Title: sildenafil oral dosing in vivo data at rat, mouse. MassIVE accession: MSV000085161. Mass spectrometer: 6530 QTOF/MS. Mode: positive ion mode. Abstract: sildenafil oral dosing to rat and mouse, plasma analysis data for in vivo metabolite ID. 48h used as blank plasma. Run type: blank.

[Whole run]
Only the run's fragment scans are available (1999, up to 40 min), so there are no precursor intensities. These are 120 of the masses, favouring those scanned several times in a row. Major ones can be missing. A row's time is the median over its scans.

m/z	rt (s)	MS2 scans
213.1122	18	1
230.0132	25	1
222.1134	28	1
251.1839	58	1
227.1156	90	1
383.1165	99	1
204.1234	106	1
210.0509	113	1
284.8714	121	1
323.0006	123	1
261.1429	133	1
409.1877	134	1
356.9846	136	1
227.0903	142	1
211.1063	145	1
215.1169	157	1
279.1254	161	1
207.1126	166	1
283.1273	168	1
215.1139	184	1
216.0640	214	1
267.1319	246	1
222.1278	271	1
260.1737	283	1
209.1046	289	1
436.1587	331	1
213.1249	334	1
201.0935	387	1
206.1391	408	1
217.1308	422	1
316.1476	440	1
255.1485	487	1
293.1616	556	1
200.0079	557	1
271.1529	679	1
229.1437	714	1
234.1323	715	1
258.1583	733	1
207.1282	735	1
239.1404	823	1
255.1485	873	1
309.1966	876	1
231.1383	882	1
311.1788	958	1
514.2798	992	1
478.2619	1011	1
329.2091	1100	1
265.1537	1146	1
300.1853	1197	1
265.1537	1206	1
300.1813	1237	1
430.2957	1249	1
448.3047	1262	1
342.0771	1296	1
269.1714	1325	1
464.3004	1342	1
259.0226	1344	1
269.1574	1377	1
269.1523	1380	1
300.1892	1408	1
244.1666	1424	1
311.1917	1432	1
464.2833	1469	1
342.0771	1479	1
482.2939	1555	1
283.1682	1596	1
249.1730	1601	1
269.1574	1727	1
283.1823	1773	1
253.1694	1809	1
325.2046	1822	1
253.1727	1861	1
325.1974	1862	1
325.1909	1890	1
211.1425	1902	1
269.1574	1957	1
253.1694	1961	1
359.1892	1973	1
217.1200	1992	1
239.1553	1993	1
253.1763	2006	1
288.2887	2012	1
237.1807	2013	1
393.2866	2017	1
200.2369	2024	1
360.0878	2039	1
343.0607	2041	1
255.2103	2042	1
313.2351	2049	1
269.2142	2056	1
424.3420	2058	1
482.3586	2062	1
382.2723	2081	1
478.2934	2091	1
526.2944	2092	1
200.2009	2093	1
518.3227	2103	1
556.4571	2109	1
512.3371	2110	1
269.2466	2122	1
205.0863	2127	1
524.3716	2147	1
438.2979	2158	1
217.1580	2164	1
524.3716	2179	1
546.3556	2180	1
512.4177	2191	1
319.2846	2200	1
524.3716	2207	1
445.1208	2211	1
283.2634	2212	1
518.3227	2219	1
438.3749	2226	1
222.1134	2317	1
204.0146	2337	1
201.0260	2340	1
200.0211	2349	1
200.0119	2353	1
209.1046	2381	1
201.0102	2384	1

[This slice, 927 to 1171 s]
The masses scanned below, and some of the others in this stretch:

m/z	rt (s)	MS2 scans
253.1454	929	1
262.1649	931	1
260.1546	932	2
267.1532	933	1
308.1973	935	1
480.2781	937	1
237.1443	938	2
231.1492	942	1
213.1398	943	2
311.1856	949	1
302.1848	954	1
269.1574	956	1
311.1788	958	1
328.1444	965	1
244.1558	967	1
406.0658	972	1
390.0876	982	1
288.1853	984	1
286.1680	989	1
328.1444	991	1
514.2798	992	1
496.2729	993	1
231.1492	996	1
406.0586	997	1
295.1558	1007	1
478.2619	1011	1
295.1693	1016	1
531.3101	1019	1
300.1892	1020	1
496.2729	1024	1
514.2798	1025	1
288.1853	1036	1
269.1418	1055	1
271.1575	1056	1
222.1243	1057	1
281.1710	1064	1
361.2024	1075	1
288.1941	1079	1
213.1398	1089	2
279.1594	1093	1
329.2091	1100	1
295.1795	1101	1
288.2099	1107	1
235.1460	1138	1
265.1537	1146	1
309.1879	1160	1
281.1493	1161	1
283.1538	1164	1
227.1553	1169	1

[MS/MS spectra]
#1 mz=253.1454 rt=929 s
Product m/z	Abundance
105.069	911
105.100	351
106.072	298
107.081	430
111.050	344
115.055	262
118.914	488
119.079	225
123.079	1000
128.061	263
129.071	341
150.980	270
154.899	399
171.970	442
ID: No confident formula. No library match.

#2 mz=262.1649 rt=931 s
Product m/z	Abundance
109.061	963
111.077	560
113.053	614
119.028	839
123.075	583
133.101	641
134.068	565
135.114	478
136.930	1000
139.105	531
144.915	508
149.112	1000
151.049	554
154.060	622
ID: Tentative composition C12H24NO5+. A better scan would help confirm this. Some main peaks are unassigned, so the spectrum may be mixed.

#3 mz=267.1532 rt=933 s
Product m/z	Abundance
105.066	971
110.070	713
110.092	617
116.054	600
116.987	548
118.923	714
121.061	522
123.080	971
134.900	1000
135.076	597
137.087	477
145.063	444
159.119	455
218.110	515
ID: Low-mass fragments fit 105.066 C3H9N2O2+. No confident formula. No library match.

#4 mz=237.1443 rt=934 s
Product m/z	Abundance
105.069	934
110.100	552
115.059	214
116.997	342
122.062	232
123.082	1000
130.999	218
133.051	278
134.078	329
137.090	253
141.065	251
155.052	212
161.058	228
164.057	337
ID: Low-mass fragments fit 164.057 C6H6N5O+, 133.051 C6H5N4+. No confident formula. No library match.

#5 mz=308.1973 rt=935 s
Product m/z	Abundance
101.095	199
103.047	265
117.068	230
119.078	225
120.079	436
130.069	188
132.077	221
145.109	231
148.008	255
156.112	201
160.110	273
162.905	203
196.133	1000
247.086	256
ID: Tentative composition C16H26N3O3+. Some main peaks are unassigned, so the spectrum may be mixed.

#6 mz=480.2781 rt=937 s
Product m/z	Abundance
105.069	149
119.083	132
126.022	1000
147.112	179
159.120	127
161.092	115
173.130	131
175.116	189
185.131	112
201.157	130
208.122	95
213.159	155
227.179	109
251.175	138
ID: The ion is C26H42NO5S+. Estimated probability 0.99. Likely class: Steroids and steroid derivatives.
Peaks: 227.179: C17H23+; 175.116: C9H19OS+; 159.120: C9H19S+; 126.022: C2H8NO3S+; 105.069: C8H9+

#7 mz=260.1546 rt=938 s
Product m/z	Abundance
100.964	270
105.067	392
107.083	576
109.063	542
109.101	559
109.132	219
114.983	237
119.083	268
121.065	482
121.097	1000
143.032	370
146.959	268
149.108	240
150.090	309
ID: No confident formula. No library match.

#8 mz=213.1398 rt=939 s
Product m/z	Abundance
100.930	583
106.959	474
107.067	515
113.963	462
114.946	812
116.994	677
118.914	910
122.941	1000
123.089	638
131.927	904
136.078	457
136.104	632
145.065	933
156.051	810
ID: No confident formula. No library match.

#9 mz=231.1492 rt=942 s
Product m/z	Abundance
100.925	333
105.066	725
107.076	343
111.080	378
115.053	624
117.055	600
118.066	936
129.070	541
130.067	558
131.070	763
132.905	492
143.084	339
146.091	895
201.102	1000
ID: Tentative composition C14H19N2O+. Some main peaks are unassigned, so the spectrum may be mixed.

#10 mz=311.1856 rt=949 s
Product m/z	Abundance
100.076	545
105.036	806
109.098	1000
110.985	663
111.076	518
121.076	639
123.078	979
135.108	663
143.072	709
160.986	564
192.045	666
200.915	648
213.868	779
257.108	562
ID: Tentative composition C17H27O5+. The call may need more than this one scan. Some main peaks are unassigned, so the spectrum may be mixed.

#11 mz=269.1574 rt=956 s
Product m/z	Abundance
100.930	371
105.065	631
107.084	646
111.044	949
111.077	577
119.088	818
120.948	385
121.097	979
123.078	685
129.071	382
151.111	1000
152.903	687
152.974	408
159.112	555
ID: Low-mass fragments fit 121.097 C4H13N2O2+, 111.044 C6H7O2+. No confident formula. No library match.

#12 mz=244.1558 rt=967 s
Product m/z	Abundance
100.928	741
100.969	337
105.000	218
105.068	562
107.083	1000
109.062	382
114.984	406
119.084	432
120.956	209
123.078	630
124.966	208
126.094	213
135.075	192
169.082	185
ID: No confident formula. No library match.

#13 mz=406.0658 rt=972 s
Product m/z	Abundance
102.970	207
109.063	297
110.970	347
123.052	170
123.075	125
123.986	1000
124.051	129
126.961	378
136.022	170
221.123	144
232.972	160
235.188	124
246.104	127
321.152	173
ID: Low-mass fragments fit 124.051 C5H6N3O+. No confident formula. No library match.

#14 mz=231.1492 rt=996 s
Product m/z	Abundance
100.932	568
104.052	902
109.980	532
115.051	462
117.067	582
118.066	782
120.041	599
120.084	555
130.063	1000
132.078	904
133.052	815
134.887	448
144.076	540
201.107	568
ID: Tentative composition C14H19N2O+. Some main peaks are unassigned, so the spectrum may be mixed.

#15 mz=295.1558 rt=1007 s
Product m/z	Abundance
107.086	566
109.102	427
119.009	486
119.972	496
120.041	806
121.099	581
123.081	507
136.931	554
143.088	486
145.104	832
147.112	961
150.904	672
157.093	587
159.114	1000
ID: Low-mass fragments fit 107.086 C8H11+. No confident formula. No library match.

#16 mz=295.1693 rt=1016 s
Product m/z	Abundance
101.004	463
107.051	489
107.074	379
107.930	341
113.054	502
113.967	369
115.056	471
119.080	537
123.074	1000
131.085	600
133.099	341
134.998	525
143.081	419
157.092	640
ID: Tentative composition C20H23O2+. Some main peaks are unassigned, so the spectrum may be mixed.

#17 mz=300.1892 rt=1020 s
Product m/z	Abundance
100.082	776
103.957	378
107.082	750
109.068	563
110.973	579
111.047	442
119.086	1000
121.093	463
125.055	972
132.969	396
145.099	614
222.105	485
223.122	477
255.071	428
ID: Low-mass fragments fit 107.082 C3H11N2O2+. No confident formula. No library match.

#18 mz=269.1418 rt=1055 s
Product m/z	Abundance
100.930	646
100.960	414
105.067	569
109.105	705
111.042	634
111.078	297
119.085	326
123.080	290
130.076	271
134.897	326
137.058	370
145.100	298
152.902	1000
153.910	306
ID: Low-mass fragments fit 119.085 C9H11+. No confident formula. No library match.

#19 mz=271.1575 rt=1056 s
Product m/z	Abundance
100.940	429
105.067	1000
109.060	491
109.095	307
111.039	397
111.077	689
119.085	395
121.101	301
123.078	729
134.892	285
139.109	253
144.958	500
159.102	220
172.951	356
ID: Low-mass fragments fit 121.101 C9H13+, 119.085 C9H11+. No confident formula. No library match.

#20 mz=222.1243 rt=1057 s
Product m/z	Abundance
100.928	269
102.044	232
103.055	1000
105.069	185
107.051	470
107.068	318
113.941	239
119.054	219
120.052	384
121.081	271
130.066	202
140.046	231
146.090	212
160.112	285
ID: Low-mass fragments fit 160.112 C11H14N+, 140.046 C5H6N3O2+, 103.055 C8H7+. No confident formula. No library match.

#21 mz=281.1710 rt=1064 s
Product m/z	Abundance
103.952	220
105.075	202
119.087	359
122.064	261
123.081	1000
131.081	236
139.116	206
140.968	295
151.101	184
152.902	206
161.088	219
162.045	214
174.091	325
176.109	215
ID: Low-mass fragments fit 131.081 C5H11N2O2+. No confident formula. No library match.

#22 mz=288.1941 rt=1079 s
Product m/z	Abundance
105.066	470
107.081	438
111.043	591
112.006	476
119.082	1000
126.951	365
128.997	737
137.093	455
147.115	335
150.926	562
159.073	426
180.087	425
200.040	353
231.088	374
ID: No confident formula. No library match.

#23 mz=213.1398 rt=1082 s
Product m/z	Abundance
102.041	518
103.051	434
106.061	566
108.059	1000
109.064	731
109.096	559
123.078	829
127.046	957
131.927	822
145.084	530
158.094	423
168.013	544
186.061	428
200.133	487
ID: No confident formula. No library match.

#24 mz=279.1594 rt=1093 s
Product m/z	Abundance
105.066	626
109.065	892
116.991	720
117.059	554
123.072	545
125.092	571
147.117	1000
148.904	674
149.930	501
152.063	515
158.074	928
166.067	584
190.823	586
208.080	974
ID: Mass differences fit C5H8O4 to 147.117. Low-mass fragments fit 147.117 C11H15+, 109.065 C7H9O+, 105.066 C3H9N2O2+. No confident formula. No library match.

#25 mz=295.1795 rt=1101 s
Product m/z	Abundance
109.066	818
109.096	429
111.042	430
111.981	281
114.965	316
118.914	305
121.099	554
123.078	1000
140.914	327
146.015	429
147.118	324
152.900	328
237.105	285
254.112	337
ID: No confident formula. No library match.

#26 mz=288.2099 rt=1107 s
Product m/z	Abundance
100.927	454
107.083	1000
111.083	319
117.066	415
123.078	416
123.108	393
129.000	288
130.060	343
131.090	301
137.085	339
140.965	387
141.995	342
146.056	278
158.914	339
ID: No confident formula. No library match.

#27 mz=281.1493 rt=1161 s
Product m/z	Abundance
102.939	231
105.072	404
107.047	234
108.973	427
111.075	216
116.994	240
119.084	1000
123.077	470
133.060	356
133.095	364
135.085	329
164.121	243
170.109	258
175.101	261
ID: No confident formula. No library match.

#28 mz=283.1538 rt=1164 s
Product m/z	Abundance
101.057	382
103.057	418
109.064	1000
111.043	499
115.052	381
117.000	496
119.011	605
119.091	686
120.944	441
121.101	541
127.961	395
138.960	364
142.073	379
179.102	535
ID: Tentative composition C15H23O5+. Some main peaks are unassigned, so the spectrum may be mixed.

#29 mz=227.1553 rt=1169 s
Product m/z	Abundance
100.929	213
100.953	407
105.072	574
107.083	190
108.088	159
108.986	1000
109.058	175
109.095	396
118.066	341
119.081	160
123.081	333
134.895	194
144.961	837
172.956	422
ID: Low-mass fragments fit 118.066 C8H8N+. No confident formula. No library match.

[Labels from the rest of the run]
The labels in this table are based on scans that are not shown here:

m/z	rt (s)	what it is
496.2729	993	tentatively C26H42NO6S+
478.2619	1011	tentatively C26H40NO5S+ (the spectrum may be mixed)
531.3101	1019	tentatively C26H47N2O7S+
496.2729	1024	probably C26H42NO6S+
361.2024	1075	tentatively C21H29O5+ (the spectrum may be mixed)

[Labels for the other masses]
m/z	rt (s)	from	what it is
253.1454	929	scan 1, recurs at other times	unassigned (perhaps background, or a peak's tail)
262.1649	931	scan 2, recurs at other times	tentatively C12H24NO5+ (the spectrum may be mixed) (perhaps background, or a peak's tail)
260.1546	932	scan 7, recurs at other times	unassigned (perhaps background, or a peak's tail)
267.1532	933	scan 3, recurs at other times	unassigned (perhaps background, or a peak's tail)
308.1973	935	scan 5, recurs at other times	tentatively C16H26N3O3+ (the spectrum may be mixed) (perhaps background, or a peak's tail)
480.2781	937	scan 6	C26H42NO5S+
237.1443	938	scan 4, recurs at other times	unassigned (perhaps background, or a peak's tail)
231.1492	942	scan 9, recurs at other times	tentatively C14H19N2O+ (the spectrum may be mixed) (perhaps background, or a peak's tail)
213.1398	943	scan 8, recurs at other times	unassigned (perhaps background, or a peak's tail)
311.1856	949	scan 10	tentatively C17H27O5+ (the spectrum may be mixed)
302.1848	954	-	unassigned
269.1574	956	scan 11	unassigned
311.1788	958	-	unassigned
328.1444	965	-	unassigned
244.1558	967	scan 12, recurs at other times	unassigned (perhaps background, or a peak's tail)
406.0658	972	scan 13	unassigned
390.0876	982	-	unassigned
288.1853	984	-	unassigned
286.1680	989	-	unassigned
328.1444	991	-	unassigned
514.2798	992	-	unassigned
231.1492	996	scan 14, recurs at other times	tentatively C14H19N2O+ (the spectrum may be mixed) (perhaps background, or a peak's tail)
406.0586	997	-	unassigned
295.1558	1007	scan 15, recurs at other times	unassigned (perhaps background, or a peak's tail)
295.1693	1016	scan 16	tentatively C20H23O2+ (the spectrum may be mixed)
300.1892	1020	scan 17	unassigned
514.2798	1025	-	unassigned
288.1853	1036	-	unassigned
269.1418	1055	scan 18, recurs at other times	unassigned (perhaps background, or a peak's tail)
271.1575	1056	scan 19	unassigned
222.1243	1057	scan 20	unassigned
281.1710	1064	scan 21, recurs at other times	unassigned (perhaps background, or a peak's tail)
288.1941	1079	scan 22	unassigned
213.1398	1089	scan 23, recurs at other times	unassigned (perhaps background, or a peak's tail)
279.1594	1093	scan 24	unassigned
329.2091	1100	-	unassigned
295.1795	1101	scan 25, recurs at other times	unassigned (perhaps background, or a peak's tail)
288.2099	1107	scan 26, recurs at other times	unassigned (perhaps background, or a peak's tail)
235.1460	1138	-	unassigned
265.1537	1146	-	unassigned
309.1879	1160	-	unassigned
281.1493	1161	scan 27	unassigned
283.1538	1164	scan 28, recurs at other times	tentatively C15H23O5+ (the spectrum may be mixed) (perhaps background, or a peak's tail)
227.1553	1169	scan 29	unassigned